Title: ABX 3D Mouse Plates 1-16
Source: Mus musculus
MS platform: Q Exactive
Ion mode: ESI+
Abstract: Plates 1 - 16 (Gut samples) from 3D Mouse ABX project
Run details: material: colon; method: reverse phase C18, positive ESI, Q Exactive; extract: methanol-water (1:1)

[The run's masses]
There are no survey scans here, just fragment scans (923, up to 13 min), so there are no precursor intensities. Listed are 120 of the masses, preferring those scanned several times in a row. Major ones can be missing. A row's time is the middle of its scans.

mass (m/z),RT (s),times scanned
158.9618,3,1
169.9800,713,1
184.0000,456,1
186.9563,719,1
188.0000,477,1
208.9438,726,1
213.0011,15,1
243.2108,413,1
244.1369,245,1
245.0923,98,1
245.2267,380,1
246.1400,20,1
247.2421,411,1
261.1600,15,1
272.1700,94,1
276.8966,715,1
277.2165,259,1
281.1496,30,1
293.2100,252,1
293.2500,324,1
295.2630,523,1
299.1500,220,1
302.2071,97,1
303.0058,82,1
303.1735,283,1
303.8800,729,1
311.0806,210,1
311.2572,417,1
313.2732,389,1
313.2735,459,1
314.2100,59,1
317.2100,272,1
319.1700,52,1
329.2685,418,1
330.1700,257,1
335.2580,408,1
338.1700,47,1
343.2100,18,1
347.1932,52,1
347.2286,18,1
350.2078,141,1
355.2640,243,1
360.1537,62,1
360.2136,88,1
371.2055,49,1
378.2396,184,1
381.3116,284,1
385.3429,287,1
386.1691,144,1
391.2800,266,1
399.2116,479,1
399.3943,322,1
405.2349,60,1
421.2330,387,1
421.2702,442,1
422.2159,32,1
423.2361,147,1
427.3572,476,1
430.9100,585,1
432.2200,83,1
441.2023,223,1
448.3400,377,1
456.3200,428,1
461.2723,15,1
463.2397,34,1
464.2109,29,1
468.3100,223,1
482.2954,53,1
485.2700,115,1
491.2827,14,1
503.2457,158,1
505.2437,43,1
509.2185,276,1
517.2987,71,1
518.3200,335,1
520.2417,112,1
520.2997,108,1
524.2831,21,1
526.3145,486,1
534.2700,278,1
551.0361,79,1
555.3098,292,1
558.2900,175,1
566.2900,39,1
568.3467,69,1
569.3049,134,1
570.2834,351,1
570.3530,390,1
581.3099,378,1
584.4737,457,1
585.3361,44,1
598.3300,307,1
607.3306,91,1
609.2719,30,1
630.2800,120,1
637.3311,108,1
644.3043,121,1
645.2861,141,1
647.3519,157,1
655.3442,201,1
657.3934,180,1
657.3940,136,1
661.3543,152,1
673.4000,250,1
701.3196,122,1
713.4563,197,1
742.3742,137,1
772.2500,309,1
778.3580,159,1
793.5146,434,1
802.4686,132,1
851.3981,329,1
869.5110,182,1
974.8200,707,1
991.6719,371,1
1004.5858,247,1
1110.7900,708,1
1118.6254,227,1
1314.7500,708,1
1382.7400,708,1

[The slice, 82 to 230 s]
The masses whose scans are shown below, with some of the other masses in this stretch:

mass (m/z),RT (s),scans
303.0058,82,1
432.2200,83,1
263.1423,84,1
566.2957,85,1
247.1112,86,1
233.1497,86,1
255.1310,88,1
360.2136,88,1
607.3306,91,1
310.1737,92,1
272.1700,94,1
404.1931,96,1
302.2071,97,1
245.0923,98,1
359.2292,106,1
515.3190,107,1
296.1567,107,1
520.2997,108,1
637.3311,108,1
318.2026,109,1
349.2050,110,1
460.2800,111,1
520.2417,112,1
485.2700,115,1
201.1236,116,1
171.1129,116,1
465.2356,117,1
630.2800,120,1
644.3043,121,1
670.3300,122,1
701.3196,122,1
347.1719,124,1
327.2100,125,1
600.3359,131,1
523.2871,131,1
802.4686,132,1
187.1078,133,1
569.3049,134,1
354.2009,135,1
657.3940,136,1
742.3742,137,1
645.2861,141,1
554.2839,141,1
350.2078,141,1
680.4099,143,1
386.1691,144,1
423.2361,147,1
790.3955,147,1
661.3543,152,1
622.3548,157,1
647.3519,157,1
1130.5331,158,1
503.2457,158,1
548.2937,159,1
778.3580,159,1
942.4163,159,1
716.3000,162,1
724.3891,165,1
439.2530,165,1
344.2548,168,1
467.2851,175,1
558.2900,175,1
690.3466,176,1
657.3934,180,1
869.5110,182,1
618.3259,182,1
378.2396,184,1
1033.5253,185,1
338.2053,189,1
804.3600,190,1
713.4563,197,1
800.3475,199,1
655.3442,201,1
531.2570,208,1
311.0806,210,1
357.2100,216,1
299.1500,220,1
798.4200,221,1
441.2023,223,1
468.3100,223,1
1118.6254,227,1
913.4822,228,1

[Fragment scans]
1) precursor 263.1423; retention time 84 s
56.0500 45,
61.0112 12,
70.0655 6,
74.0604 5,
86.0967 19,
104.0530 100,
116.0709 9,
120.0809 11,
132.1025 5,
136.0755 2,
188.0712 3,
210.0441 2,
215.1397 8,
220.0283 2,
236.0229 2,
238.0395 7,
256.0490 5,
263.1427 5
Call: Ion C11H23N2O3S+, likely [M+H]+ of C11H22N2O3S; structure open. Likely class: Carboxylic acids and derivatives.

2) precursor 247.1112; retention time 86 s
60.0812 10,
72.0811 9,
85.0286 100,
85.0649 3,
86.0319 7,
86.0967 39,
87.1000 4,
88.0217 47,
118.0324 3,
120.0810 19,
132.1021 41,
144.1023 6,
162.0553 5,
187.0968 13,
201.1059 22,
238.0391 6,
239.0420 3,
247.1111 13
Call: Ion C10H19N2O3S+, likely [M+H]+ of C10H18N2O3S; structure open. Likely class: Carboxylic acids and derivatives.
Possible structures for C10H18N2O3S [M+H]+ (probability):
- 3-methyl-2-(1,3-thiazolidine-4-carbonylamino)pentanoic acid, CCC(C)C(NC(=O)C1CSCN1)C(=O)O (0.18)
- 4-methyl-2-(1,3-thiazolidine-4-carbonylamino)pentanoic acid, CC(C)CC(NC(=O)C1CSCN1)C(=O)O (0.03)
- none of these (0.79)

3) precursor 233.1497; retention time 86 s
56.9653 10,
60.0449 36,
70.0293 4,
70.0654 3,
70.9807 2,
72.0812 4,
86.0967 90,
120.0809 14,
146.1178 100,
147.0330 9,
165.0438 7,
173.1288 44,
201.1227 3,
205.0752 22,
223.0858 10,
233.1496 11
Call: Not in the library, but it fragments like Serylleucine (CC(C)CC(NC(=O)C(N)CO)C(=O)O) offset by +14.0157 = +CH2. 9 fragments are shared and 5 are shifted. Ion C10H21N2O4+, neutral C10H20N2O4. Reads as one more CH2 (methylated form or homolog). The link is tentative.

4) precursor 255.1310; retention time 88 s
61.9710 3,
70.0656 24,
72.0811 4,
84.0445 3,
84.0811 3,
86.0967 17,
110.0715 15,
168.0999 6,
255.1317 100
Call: Ion C10H20N2NaO4+, likely [M+Na]+ of C10H20N2O4; structure open. Likely class: Carboxylic acids and derivatives. This ion alone may not settle the call.

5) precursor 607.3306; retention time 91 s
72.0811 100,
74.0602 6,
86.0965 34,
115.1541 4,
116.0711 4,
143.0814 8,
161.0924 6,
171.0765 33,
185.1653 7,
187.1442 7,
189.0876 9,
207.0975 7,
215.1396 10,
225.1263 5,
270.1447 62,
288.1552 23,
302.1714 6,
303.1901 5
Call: Fragments: 270.1447 C12H20N3O4+, 171.0765 C7H11N2O3+, 86.0965 C5H12N+, 72.0811 C4H10N+. Ion C25H47N6O11+, likely [M+H]+ of C25H46N6O11; structure open.

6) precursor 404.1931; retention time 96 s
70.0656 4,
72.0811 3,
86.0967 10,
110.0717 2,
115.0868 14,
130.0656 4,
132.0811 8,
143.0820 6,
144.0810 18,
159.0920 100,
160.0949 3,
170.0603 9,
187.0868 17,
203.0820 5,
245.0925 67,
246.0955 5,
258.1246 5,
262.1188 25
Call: Ion C19H26N5O5+, likely [M+H]+ of C19H25N5O5; structure open. Likely class: Polypeptides.
Possible structures for C19H25N5O5 [M+H]+ (probability):
- CC(N)C(=O)NC(C)C(=O)NC(Cc1c[nH]c2ccccc12)C(=O)NCC(=O)O (in silico) (0.22)
- none of these (0.78)

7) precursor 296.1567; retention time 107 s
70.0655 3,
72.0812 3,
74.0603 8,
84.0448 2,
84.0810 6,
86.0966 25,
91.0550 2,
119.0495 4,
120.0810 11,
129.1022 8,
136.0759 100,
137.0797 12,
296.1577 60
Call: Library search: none. No formula scored well. Low-mass fragments fit 129.1022 C6H13N2O+, 86.0966 C5H12N+, 84.0810 C5H10N+, 74.0603 C3H8NO+.

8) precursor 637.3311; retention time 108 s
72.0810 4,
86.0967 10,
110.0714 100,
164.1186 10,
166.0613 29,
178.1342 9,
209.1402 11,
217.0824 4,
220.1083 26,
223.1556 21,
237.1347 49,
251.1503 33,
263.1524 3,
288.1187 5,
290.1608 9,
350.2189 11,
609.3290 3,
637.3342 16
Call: Tentative composition C28H45N8O9+. This ion alone may not settle the call.

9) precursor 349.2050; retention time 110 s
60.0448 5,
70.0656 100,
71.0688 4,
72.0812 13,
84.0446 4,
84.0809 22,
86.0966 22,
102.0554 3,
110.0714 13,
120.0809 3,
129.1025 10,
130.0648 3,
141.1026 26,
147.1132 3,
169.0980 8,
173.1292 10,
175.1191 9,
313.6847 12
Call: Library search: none. No formula scored well. Low-mass fragments fit 141.1026 C7H13N2O+, 86.0966 C5H12N+, 84.0809 C5H10N+, 72.0812 C4H10N+, 70.0656 C4H8N+.

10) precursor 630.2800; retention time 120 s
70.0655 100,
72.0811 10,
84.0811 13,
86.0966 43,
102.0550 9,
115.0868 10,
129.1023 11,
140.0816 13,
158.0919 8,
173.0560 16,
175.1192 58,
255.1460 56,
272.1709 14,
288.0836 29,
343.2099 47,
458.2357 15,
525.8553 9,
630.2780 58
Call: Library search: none. No formula scored well. Low-mass fragments fit 173.0560 C6H9N2O4+, 140.0816 C6H10N3O+, 86.0966 C5H12N+, 84.0811 C5H10N+, 70.0655 C4H8N+.

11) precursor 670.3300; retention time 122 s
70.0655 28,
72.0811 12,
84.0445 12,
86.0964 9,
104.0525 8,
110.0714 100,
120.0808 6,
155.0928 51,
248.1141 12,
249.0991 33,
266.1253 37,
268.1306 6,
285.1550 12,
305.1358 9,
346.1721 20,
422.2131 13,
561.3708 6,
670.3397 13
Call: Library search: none. Candidate ion formulas, none certain: C30H48N5O12+, score 0.12. Low-mass fragments fit 155.0928 C6H11N4O+, 110.0714 C5H8N3+, 84.0445 C4H6NO+, 72.0811 C4H10N+, 70.0655 C4H8N+.

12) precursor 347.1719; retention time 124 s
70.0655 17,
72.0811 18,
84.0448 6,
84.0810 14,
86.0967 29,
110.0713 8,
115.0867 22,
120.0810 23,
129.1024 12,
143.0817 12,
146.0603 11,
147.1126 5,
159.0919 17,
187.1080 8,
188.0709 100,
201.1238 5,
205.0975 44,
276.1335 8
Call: [M+H]+ of C17H22N4O4; probably CC(N)C(=O)NC(C)C(=O)NC(Cc1c[nH]c2ccccc12)C(=O)O or a near isomer.

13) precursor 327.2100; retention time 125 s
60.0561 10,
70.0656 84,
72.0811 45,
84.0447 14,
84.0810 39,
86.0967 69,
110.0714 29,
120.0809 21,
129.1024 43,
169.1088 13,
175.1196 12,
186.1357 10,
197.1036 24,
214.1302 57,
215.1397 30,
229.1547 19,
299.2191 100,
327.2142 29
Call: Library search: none. No formula scored well. Low-mass fragments fit 129.1024 C6H13N2O+, 86.0967 C5H12N+, 84.0810 C5H10N+, 72.0811 C4H10N+, 70.0656 C4H8N+.

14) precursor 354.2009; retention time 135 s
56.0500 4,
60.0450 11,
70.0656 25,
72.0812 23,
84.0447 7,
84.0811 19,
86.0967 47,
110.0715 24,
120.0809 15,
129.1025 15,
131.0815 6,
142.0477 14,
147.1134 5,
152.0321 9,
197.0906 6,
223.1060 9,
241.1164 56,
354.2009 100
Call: Ion C15H29N3NaO5+, likely [M+Na]+ of C15H29N3O5; structure open.
Possible structures for C15H29N3O5 [M+Na]+ (probability):
- Val-Thr-Ile, CCC(C)C(NC(=O)C(NC(=O)C(N)C(C)C)C(C)O)C(=O)O (0.11)
- Val-Thr-Leu, CC(C)CC(NC(=O)C(NC(=O)C(N)C(C)C)C(C)O)C(=O)O (0.03)
- none of these (0.86)

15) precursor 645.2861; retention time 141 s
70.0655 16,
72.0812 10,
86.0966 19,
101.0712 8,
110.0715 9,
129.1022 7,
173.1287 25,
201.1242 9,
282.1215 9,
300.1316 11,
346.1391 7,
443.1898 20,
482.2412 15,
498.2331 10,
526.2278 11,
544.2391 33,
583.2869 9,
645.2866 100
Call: Ion C28H42N6NaO10+, likely [M+Na]+ of C28H42N6O10; structure open. Likely class: Polypeptides. This ion alone may not settle the call.

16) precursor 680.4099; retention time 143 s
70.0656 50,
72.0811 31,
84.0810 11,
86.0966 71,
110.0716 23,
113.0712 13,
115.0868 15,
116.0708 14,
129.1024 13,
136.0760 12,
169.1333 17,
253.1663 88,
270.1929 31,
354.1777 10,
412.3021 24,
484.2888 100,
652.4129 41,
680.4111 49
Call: Tentative composition C31H54N9O8+. This ion alone may not settle the call.

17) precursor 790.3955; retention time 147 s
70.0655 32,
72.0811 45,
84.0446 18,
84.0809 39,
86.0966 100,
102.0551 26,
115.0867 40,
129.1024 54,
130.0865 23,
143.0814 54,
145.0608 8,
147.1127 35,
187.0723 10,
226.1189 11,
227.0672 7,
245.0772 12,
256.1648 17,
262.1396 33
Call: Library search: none. No formula scored well. Low-mass fragments fit 143.0814 C6H11N2O2+, 129.1024 C6H13N2O+, 115.0867 C5H11N2O+, 86.0966 C5H12N+, 72.0811 C4H10N+.

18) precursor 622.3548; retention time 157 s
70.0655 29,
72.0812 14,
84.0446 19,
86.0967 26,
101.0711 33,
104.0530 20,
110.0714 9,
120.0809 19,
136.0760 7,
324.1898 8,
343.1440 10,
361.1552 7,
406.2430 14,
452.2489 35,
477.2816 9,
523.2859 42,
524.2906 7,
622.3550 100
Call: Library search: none. No formula scored well. Low-mass fragments fit 120.0809 C8H10N+, 101.0711 C4H9N2O+, 86.0967 C5H12N+, 84.0446 C4H6NO+, 70.0655 C4H8N+.

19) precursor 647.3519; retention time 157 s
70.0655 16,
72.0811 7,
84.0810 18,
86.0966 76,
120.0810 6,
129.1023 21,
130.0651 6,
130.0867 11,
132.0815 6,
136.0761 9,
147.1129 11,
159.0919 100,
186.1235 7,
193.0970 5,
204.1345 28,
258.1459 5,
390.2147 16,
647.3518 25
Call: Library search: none. No formula scored well. Low-mass fragments fit 159.0919 C10H11N2+, 129.1023 C6H13N2O+, 86.0966 C5H12N+, 84.0810 C5H10N+, 70.0655 C4H8N+.

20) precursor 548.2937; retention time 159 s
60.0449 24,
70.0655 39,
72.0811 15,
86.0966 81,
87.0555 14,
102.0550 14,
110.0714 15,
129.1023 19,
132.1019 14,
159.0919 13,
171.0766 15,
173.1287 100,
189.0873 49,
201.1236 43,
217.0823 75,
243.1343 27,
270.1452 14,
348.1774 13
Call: Peaks explained: 217.0823 C8H13N2O5+, 201.1236 C9H17N2O3+, 189.0873 C7H13N2O4+, 173.1287 C8H17N2O2+, 86.0966 C5H12N+, 70.0655 C4H8N+. Ion C23H42N5O10+, likely [M+H]+ of C23H41N5O10; structure open.

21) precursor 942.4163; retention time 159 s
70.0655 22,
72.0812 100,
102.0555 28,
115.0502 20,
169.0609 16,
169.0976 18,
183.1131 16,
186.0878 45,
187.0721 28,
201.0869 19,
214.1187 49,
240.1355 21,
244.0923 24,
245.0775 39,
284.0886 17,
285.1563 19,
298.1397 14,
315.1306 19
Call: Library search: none. No formula scored well. Low-mass fragments fit 169.0976 C8H13N2O2+, 115.0502 C4H7N2O2+, 102.0555 C4H8NO2+, 72.0812 C4H10N+, 70.0655 C4H8N+.

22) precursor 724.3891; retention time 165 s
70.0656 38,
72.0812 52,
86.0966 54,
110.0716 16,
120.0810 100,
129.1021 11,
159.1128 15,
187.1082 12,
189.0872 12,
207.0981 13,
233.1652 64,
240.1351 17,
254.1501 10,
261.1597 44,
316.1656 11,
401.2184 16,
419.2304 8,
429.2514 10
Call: Tentative composition C33H54N7O11+. This ion alone may not settle the call.

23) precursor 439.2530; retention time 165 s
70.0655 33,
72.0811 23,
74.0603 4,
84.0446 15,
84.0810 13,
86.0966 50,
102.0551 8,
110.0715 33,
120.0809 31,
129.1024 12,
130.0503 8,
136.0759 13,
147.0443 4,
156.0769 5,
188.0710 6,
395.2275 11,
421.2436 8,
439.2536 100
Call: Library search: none. Candidate ion formulas, none certain: C19H36N4NaO6+, score 0.14. Mass differences fit H2O to 421.2436. Low-mass fragments fit 120.0809 C8H10N+, 110.0715 C5H8N3+, 86.0966 C5H12N+, 72.0811 C4H10N+, 70.0655 C4H8N+.

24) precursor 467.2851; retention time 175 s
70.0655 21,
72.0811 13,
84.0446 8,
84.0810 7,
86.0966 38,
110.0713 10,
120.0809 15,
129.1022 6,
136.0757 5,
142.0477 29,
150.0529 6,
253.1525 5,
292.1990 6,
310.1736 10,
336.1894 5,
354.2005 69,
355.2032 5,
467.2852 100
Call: Assigned product ions: 354.2005 C15H29N3NaO5+, 142.0477 C4H9NNaO3+, 86.0966 C5H12N+, 70.0655 C4H8N+. Ion C21H40N4NaO6+, likely [M+Na]+ of C21H40N4O6; structure open.

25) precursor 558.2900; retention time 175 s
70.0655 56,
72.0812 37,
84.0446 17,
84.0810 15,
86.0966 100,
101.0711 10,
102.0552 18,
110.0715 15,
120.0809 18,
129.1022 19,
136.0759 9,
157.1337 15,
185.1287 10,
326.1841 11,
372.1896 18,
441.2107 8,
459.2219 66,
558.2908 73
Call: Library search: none. No formula scored well. Low-mass fragments fit 129.1022 C6H13N2O+, 102.0552 C4H8NO2+, 86.0966 C5H12N+, 72.0812 C4H10N+, 70.0655 C4H8N+.

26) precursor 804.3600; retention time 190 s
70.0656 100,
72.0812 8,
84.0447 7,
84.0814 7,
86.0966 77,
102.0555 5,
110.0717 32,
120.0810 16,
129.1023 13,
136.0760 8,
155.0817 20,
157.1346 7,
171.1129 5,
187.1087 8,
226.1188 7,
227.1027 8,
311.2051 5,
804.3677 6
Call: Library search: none. No formula scored well. Low-mass fragments fit 155.0817 C7H11N2O2+, 120.0810 C8H10N+, 110.0717 C5H8N3+, 86.0966 C5H12N+, 70.0656 C4H8N+.

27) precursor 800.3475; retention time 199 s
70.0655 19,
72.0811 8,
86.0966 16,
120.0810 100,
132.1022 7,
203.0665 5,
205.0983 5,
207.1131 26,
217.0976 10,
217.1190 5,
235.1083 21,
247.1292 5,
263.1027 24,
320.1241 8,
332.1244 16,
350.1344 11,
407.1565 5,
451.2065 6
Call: Ion C37H50N7O13+, likely [M+H]+ of C37H49N7O13; structure open.

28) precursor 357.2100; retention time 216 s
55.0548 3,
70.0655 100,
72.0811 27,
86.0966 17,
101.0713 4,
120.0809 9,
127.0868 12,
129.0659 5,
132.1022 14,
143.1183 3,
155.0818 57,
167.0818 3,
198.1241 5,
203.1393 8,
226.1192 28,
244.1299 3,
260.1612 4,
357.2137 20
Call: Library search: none. No formula scored well. Low-mass fragments fit 155.0818 C7H11N2O2+, 132.1022 C6H14NO2+, 86.0966 C5H12N+, 72.0811 C4H10N+, 70.0655 C4H8N+.

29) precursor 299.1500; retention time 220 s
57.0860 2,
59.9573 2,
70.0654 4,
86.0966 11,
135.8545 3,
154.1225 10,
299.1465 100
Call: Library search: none. Candidate ion formulas, none certain: C16H19N4O2+, score 0.61. The first would be C16H18N4O2 as [M+H]+. Low-mass fragments fit 86.0966 C5H12N+, 70.0654 C4H8N+.

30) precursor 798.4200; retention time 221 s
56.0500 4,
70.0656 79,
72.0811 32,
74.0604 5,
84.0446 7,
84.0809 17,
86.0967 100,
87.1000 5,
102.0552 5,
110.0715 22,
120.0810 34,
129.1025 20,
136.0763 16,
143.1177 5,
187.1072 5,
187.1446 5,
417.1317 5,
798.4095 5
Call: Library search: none. No formula scored well. Low-mass fragments fit 120.0810 C8H10N+, 110.0715 C5H8N3+, 86.0967 C5H12N+, 72.0811 C4H10N+, 70.0656 C4H8N+.

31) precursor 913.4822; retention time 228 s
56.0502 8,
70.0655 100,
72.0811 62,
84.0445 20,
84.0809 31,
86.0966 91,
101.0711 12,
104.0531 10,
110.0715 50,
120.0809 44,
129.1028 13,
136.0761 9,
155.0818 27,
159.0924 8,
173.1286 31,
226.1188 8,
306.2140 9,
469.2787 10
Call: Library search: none. No formula scored well. Low-mass fragments fit 120.0809 C8H10N+, 110.0715 C5H8N3+, 86.0966 C5H12N+, 72.0811 C4H10N+, 70.0655 C4H8N+.

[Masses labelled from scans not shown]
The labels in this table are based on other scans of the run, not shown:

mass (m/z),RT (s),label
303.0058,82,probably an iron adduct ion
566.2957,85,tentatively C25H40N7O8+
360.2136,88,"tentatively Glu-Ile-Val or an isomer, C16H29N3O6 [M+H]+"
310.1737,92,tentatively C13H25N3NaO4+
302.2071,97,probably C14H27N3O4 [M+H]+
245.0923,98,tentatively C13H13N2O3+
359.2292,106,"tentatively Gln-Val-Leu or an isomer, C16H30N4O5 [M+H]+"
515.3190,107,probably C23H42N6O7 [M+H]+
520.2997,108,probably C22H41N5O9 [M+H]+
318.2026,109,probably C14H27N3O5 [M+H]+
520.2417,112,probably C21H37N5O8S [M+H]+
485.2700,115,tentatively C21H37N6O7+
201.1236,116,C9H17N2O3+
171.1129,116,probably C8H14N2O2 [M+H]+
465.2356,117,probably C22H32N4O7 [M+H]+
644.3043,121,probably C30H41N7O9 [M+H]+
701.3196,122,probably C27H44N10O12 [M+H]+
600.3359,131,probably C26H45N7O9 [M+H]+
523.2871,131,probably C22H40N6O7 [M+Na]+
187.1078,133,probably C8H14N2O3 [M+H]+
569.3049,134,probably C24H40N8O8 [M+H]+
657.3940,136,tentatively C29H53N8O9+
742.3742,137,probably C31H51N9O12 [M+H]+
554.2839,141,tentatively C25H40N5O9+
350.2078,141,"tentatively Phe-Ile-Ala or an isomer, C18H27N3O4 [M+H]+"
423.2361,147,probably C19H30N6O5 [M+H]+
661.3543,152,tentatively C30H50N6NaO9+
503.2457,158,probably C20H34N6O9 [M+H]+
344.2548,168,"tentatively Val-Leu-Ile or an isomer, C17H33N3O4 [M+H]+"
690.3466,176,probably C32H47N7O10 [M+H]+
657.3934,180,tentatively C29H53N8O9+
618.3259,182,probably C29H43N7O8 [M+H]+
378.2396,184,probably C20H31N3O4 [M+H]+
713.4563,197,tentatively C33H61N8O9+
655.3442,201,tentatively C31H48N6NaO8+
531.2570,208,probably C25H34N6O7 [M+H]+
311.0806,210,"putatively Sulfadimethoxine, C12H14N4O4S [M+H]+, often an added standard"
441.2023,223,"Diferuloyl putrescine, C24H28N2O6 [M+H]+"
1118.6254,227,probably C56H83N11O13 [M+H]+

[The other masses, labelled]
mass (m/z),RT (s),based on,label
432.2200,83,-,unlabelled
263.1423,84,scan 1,probably C11H22N2O3S [M+H]+
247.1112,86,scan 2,probably C10H18N2O3S [M+H]+
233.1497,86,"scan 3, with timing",probably [M+H]+ of the molecule that gives 255.1310 (C10H20N2O4)
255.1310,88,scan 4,probably C10H20N2O4 [M+Na]+
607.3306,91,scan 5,probably C25H46N6O11 [M+H]+
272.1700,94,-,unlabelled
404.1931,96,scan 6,probably C19H25N5O5 [M+H]+
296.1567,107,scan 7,unlabelled
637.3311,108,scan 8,tentatively C28H45N8O9+
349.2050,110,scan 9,unlabelled
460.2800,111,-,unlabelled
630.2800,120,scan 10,unlabelled
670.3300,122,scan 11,unlabelled
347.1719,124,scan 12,"likely CC(N)C(=O)NC(C)C(=O)NC(Cc1c[nH]c2ccccc12)C(=O)O or an isomer, C17H22N4O4 [M+H]+"
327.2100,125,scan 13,unlabelled
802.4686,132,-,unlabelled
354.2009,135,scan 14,probably C15H29N3O5 [M+Na]+
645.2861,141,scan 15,probably C28H42N6O10 [M+Na]+
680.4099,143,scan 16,tentatively C31H54N9O8+
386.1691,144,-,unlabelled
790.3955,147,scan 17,unlabelled
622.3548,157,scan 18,unlabelled
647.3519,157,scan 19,unlabelled
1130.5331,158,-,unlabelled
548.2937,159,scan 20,probably C23H41N5O10 [M+H]+
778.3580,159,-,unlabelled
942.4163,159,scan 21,unlabelled
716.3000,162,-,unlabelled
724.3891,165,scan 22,tentatively C33H54N7O11+
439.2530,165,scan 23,unlabelled
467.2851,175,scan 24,probably C21H40N4O6 [M+Na]+
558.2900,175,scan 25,unlabelled
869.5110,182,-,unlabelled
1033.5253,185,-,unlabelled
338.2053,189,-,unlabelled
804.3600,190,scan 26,unlabelled
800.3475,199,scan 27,probably C37H49N7O13 [M+H]+
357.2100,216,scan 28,unlabelled
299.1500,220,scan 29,unlabelled
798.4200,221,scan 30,unlabelled
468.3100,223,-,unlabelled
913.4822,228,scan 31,unlabelled

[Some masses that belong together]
- At 88 s, 2 masses probably come from one molecule, C10H20N2O4: 255.1310 [M+Na]+ and 233.1497 [M+H]+.